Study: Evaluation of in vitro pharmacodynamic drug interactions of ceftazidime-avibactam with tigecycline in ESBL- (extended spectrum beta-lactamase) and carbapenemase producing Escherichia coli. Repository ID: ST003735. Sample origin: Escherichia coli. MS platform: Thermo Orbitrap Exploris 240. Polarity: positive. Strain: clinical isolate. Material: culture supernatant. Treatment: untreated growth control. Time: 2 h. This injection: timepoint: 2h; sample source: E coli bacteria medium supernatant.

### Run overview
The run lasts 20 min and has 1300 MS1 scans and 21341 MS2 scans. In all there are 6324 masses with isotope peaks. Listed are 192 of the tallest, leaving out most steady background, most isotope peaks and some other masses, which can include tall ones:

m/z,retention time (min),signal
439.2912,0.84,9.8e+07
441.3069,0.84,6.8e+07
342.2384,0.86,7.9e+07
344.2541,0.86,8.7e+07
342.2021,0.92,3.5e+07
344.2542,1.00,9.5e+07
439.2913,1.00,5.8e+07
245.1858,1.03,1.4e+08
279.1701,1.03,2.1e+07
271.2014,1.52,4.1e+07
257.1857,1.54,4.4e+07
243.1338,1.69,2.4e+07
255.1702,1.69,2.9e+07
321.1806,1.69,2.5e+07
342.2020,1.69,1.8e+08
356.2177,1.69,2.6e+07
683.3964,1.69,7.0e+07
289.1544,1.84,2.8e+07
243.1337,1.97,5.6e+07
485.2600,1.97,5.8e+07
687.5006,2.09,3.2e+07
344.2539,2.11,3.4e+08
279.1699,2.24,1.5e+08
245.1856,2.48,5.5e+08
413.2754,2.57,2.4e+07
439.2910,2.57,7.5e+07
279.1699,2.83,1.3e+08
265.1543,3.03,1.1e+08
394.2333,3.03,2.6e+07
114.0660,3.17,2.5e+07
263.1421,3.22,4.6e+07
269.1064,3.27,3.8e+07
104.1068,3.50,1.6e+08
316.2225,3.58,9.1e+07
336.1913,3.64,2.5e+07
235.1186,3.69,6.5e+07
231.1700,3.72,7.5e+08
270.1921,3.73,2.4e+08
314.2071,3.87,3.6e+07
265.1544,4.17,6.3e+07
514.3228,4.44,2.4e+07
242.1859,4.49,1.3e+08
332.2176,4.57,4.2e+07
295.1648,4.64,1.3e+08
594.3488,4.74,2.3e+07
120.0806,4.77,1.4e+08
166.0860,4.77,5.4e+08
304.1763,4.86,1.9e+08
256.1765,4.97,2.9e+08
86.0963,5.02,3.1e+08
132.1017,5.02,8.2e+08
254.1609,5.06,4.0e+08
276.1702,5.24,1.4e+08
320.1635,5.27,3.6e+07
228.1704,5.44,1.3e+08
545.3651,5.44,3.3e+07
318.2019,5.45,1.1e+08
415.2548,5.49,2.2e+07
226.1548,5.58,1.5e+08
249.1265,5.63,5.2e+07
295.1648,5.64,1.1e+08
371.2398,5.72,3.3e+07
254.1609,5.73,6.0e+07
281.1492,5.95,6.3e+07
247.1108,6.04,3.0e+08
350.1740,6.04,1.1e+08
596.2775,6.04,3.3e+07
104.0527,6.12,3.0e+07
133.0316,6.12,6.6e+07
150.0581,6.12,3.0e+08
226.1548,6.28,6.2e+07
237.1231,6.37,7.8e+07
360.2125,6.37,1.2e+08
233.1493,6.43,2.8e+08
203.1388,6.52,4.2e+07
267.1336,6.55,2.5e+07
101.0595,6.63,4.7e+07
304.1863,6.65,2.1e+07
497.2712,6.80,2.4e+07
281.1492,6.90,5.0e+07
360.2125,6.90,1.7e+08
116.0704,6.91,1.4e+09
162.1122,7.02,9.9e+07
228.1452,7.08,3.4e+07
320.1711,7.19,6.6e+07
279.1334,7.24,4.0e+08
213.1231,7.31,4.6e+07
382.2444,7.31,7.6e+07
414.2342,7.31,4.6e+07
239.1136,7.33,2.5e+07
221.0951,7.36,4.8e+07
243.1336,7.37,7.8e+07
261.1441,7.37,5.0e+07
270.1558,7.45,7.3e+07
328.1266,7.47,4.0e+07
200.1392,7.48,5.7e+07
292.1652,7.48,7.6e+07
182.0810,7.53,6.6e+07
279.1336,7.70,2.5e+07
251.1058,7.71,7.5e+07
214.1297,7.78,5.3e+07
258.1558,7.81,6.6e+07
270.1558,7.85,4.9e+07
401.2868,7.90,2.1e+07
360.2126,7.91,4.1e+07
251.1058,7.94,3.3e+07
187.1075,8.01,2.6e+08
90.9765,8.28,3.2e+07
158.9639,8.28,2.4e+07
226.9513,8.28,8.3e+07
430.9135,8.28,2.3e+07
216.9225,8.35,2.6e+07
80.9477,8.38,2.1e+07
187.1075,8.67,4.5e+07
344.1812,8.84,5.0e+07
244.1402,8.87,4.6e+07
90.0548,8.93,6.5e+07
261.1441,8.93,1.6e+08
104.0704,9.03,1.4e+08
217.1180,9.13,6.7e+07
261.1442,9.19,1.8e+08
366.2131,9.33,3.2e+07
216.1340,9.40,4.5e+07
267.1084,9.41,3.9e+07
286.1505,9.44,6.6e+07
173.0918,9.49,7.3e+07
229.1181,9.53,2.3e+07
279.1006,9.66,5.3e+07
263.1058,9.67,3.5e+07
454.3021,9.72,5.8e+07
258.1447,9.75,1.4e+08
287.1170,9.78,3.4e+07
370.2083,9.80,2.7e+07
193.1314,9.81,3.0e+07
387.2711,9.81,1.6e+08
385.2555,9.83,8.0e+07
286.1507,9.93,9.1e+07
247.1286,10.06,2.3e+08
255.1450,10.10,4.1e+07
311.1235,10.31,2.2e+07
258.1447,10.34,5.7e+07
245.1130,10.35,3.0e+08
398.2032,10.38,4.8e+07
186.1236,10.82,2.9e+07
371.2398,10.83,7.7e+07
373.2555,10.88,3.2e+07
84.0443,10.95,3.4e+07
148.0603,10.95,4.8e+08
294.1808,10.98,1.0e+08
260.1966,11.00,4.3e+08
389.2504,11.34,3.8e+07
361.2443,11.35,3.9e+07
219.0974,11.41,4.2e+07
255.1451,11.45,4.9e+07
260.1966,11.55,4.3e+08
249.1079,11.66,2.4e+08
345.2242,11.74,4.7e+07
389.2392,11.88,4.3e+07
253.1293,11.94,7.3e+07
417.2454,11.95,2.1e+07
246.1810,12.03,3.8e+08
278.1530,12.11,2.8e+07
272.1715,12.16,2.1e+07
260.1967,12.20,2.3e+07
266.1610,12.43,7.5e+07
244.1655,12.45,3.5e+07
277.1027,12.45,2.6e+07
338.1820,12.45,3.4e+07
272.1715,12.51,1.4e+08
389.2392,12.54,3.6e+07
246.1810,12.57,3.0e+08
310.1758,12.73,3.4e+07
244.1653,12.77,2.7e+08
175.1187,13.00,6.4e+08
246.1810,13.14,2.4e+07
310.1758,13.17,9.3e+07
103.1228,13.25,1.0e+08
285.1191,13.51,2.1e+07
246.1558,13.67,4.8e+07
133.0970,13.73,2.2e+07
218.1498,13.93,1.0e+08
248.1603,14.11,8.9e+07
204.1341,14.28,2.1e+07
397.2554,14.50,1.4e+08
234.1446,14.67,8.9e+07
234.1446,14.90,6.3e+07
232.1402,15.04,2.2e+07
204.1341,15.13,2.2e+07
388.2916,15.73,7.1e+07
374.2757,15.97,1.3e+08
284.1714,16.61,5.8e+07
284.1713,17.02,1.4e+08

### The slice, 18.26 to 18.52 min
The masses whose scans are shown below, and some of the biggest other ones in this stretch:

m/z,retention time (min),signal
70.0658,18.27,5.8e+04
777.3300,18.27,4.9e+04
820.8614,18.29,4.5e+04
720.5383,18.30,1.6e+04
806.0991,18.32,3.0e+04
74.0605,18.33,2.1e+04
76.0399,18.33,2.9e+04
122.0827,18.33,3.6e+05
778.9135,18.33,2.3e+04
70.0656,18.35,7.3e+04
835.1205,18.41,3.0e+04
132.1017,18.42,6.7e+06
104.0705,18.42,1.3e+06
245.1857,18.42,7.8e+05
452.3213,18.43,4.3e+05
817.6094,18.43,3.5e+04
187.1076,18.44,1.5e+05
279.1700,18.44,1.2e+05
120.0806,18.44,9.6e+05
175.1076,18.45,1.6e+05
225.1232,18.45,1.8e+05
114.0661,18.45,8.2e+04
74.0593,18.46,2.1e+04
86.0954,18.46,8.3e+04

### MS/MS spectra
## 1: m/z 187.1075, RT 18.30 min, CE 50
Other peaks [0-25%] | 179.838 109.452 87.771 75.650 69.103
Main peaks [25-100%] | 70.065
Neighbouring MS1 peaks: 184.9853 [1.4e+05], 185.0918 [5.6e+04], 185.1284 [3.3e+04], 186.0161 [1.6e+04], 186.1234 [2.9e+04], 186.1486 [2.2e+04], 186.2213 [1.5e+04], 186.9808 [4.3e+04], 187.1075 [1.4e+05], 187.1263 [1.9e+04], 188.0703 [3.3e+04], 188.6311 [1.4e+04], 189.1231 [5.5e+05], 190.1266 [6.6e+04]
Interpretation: Composition C8H15N2O3+; not identified further. Confidence 1.00.
Peak assignments:
m/z 70.065 C4H8N+
Possible structures for C8H14N2O3 [M+H]+ (probability):
Alanyl-proline, CC(N)C(=O)N1CCCC1C(=O)O (11%)
Methyl prolylglycinate, COC(=O)CNC(=O)C1CCCN1 (7%)
other (82%)

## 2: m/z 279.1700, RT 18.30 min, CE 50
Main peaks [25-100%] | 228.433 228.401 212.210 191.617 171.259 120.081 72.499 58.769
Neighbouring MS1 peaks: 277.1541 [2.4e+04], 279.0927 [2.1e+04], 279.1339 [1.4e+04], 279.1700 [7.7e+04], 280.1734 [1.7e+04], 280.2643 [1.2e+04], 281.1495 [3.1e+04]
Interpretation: Composition C15H23N2O3+; not identified further. This scan alone may not settle the call. Some main peaks are unassigned, so the spectrum may be mixed.

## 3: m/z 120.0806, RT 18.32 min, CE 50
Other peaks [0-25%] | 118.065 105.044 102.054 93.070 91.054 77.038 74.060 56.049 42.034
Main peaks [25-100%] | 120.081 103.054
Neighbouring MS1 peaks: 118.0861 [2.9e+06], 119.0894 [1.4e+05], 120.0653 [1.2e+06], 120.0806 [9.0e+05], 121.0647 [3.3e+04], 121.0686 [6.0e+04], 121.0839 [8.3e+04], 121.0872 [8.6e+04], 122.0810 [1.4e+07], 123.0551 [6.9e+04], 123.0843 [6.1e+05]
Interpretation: Composition C8H10N+; not identified further. May be an in-source fragment. Confidence 1.00.
Peak assignments:
m/z 56.049 C3H6N+ loss of C5H4
m/z 77.038 C6H5+ loss of C2H5N
m/z 91.054 C7H7+ loss of CH3N
m/z 93.070 C7H9+ loss of HCN
m/z 103.054 C8H7+ loss of NH3
m/z 120.081 precursor

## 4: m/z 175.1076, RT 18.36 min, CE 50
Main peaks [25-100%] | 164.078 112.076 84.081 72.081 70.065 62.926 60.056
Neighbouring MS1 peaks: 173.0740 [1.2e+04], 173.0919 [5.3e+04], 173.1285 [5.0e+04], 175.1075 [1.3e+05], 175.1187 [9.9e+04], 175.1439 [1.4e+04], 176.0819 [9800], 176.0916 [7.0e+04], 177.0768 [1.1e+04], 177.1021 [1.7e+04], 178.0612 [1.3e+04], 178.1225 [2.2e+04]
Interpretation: Composition C7H15N2O3+; not identified further. Confidence 0.99. Likely class: Carboxylic acids and derivatives.
Peak assignments:
m/z 70.065 C4H8N+
m/z 72.081 C4H10N+
m/z 84.081 C5H10N+ loss of C2H5NO3
m/z 112.076 C6H10NO+ loss of CH5NO2
Possible structures for C7H14N2O3 [M+H]+ (probability):
N-epsilon-Formyl-L-lysine, NC(CCCCNC=O)C(=O)O (19%)
other (81%)

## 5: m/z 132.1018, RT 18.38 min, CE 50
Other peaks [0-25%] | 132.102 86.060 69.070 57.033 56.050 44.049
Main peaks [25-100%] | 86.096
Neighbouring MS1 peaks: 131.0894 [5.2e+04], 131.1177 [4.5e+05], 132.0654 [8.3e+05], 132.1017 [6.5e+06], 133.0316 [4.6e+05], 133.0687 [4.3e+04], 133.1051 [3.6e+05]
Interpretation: C6H13NO2, [M+H]+: Leucine or an isomer (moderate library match). CC(C)CC(N)C(=O)O The isomer Norleucine (CCCCC(N)C(=O)O) fits about as well. Compound class: Organic acids and derivatives > Carboxylic acids and derivatives.
Peak assignments:
m/z 44.049 C2H6N+ loss of C4H8O2
m/z 69.070 C5H9+ loss of CH5NO2
m/z 86.096 C5H12N+ loss of CH2O2
m/z 132.102 precursor

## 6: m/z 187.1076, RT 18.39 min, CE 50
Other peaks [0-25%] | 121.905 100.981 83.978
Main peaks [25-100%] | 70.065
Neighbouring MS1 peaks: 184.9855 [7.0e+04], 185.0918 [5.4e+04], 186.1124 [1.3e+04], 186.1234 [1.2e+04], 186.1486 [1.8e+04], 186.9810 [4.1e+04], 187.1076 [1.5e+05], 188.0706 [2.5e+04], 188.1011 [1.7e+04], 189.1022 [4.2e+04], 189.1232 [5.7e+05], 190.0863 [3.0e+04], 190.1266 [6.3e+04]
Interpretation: Ion C8H15N2O3+, likely [M+H]+ of C8H14N2O3; structure open. Confidence 0.83. Likely class: Carboxylic acids and derivatives.
Peak assignments:
m/z 70.065 C4H8N+
Possible structures for C8H14N2O3 [M+H]+ (probability):
Alanyl-proline, CC(N)C(=O)N1CCCC1C(=O)O (35%)
Methyl prolylglycinate, COC(=O)CNC(=O)C1CCCN1 (4%)
other (61%)

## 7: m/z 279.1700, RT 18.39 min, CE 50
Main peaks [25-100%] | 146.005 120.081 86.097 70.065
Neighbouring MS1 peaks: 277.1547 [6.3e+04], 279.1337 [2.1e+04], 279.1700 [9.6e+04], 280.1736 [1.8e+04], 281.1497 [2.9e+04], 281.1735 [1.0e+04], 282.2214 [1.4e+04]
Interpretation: Ion C15H23N2O3+, likely [M+H]+ of C15H22N2O3; structure open. Confidence 0.90. Likely class: Carboxylic acids and derivatives.
Peak assignments:
m/z 70.065 C4H8N+
m/z 86.097 C5H12N+
m/z 120.081 C8H10N+
Possible structures for C15H22N2O3 [M+H]+ (probability):
H-Leu-Phe-OH, CC(C)CC(N)C(=O)NC(Cc1ccccc1)C(=O)O (15%)
H-Ile-Phe, CCC(C)C(N)C(=O)NC(Cc1ccccc1)C(=O)O (7%)
H-Phe-Leu-OH, CC(C)CC(NC(=O)C(N)Cc1ccccc1)C(=O)O (5%)
other (73%)

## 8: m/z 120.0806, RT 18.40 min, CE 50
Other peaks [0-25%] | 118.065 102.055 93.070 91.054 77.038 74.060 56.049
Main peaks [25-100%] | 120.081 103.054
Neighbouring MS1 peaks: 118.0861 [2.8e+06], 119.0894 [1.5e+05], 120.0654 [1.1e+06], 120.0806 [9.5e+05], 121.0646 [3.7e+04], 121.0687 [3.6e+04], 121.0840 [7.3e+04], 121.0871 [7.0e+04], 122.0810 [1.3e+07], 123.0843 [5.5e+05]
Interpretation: Composition C8H10N+; not identified further. May be an in-source fragment. Confidence 1.00.
Peak assignments:
m/z 56.049 C3H6N+ loss of C5H4
m/z 77.038 C6H5+ loss of C2H5N
m/z 91.054 C7H7+ loss of CH3N
m/z 93.070 C7H9+ loss of HCN
m/z 103.054 C8H7+ loss of NH3
m/z 120.081 precursor

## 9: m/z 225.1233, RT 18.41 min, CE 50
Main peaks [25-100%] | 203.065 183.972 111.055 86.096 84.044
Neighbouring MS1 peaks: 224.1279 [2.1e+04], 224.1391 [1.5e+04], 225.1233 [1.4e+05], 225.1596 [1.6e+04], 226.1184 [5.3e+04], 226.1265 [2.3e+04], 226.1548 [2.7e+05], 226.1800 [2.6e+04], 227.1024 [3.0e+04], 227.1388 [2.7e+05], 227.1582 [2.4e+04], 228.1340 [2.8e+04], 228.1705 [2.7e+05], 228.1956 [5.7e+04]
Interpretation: Composition C11H17N2O3+; not identified further. Confidence 0.92.
Peak assignments:
m/z 84.044 C4H6NO+
m/z 86.096 C5H12N+
m/z 111.055 C5H7N2O+
Possible structures for C11H18N2O4 [M+H-H2O]+ (probability):
Pyroglutamylleucine, CC(C)CC(NC(=O)C1CCC(=O)N1)C(=O)O (15%)
other (85%)

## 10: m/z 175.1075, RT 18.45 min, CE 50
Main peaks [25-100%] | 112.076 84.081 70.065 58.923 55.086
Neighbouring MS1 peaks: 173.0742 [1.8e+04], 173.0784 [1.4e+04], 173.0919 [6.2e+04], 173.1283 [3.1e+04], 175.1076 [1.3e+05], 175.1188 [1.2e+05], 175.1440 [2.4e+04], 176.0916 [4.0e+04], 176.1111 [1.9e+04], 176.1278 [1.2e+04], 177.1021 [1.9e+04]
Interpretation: Composition C7H15N2O3+; not identified further. Confidence 1.00. Likely class: Carboxylic acids and derivatives. The spectrum may be mixed.
Peak assignments:
m/z 70.065 C4H8N+
m/z 84.081 C5H10N+ loss of C2H5NO3
m/z 112.076 C6H10NO+ loss of CH5NO2

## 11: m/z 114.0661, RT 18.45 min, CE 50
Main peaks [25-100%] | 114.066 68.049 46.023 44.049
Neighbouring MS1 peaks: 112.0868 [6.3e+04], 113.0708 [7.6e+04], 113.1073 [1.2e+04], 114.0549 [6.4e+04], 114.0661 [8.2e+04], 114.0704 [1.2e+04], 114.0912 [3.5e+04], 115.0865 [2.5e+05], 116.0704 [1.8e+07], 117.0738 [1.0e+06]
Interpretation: Ion C4H8N3O+, likely [M+H]+ of C4H7N3O; structure open. Confidence 0.87. The spectrum may be mixed.
Peak assignments:
m/z 44.049 C2H6N+ loss of C2H2N2O
m/z 114.066 precursor
Possible structures for C4H7N3O [M+H]+ (probability):
Creatinine, CN1CC(=O)NC1=N (34%)
other (66%)

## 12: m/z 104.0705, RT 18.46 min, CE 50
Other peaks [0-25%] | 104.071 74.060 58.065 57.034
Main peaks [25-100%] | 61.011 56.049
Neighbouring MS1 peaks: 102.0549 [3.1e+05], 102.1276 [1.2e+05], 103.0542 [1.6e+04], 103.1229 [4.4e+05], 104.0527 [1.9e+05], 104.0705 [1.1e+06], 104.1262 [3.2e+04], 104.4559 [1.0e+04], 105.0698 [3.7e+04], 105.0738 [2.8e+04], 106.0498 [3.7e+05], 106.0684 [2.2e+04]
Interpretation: Ion C4H10NO2+, likely [M+H]+ of C4H9NO2; structure open. Confidence 0.86.
Peak assignments:
m/z 56.049 C3H6N+ loss of CH4O2
m/z 57.034 C3H5O+ loss of CH5NO
m/z 58.065 C3H8N+ loss of CH2O2
m/z 74.060 C3H8NO+ loss of CH2O
m/z 104.071 precursor
Possible structures for C4H9NO2 [M+H]+ (probability):
(3-aminooxetan-3-yl)methanol, NC1(CO)COC1 (11%)
other (89%)

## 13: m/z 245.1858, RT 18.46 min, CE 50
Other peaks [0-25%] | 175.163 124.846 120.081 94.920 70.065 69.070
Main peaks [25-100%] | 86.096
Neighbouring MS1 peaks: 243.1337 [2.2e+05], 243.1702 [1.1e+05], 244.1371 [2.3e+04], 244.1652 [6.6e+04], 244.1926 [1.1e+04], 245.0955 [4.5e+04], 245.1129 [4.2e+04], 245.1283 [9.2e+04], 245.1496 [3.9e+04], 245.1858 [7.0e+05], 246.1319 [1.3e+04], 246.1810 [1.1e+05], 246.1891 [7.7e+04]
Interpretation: Tentatively H-Leu-Ile-OH, CCC(C)C(NC(=O)C(N)CC(C)C)C(=O)O or a related isomer (C12H24N2O3, [M+H]+). Confidence 0.57. Likely class: Carboxylic acids and derivatives.
Peak assignments:
m/z 69.070 C5H9+
m/z 70.065 C4H8N+
m/z 86.096 C5H12N+
m/z 120.081 C8H10N+

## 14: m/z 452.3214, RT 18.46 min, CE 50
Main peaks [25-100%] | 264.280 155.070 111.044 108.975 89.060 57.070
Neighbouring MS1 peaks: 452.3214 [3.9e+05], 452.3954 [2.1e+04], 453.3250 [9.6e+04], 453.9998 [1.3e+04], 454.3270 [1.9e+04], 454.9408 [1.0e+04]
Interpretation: [M+NH4]+ of C22H42O8; probably Bis[2-(2-butoxyethoxy)ethyl] hexandioate, CCCCOCCOCCOC(=O)CCCCC(=O)OCCOCCOCCCC or a near isomer. Confidence 0.86.
Peak assignments:
m/z 57.070 C4H9+
m/z 89.060 C4H9O2+
m/z 111.044 C6H7O2+
m/z 155.070 C8H11O3+
Possible structures for C22H42O8 [M+NH4]+ (probability):
Bis[2-(2-butoxyethoxy)ethyl] hexandioate, CCCCOCCOCCOC(=O)CCCCC(=O)OCCOCCOCCCC (49%)
bis[2-[2-(2-methylpropoxy)ethoxy]ethyl] hexanedioate, CC(C)COCCOCCOC(=O)CCCCC(=O)OCCOCCOCC(C)C (4%)
other (47%)

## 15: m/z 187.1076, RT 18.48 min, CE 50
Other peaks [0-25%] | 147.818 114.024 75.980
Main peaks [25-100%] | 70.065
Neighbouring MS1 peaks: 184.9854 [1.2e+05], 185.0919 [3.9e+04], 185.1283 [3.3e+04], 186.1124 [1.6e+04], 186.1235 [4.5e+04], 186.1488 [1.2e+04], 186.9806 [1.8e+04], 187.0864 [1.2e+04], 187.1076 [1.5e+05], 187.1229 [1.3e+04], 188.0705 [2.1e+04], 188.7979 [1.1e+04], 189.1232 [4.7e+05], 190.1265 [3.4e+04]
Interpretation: Ion C8H15N2O3+, likely [M+H]+ of C8H14N2O3; structure open. Confidence 0.84. Likely class: Carboxylic acids and derivatives.
Peak assignments:
m/z 70.065 C4H8N+
Possible structures for C8H14N2O3 [M+H]+ (probability):
Alanyl-proline, CC(N)C(=O)N1CCCC1C(=O)O (35%)
Methyl prolylglycinate, COC(=O)CNC(=O)C1CCCN1 (4%)
other (61%)

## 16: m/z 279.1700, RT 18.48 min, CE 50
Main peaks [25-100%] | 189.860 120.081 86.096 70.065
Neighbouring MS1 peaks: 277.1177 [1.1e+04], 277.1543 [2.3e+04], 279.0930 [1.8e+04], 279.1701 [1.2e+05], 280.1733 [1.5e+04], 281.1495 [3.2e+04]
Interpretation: Ion C15H23N2O3+, likely [M+H]+ of C15H22N2O3; structure open. Confidence 0.87. Likely class: Carboxylic acids and derivatives.
Peak assignments:
m/z 70.065 C4H8N+
m/z 86.096 C5H12N+
m/z 120.081 C8H10N+
Possible structures for C15H22N2O3 [M+H]+ (probability):
H-Leu-Phe-OH, CC(C)CC(N)C(=O)NC(Cc1ccccc1)C(=O)O (15%)
H-Ile-Phe, CCC(C)C(N)C(=O)NC(Cc1ccccc1)C(=O)O (5%)
other (80%)

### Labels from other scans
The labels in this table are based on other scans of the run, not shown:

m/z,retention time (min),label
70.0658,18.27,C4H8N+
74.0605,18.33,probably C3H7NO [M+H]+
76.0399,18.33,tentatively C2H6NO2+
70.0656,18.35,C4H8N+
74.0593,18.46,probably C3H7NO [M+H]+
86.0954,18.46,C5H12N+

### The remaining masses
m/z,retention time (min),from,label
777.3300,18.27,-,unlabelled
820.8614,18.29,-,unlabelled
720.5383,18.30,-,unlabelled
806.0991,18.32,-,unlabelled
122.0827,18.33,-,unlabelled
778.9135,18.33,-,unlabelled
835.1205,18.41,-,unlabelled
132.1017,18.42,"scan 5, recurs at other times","tentatively Leucine or an isomer, C6H13NO2 [M+H]+ (perhaps background, or a peak's tail)"
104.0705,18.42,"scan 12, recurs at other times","probably C4H9NO2 [M+H]+ (perhaps background, or a peak's tail)"
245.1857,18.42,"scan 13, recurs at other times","tentatively H-Leu-Ile-OH or an isomer, C12H24N2O3 [M+H]+ (perhaps background, or a peak's tail)"
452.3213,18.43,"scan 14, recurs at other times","likely Bis[2-(2-butoxyethoxy)ethyl] hexandioate or an isomer, C22H42O8 [M+NH4]+, usually a lab contaminant (perhaps background, or a peak's tail)"
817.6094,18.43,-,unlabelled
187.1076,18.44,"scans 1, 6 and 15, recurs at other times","probably C8H14N2O3 [M+H]+ (perhaps background, or a peak's tail)"
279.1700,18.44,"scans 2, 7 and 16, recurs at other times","probably C15H22N2O3 [M+H]+ (perhaps background, or a peak's tail)"
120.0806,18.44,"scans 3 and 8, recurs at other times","C8H10N+ (perhaps background, or a peak's tail)"
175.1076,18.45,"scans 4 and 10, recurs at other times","C7H15N2O3+ (perhaps background, or a peak's tail)"
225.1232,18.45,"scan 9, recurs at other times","C11H17N2O3+ (perhaps background, or a peak's tail)"
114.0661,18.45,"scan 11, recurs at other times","probably C4H7N3O [M+H]+ (the spectrum may be mixed) (perhaps background, or a peak's tail)"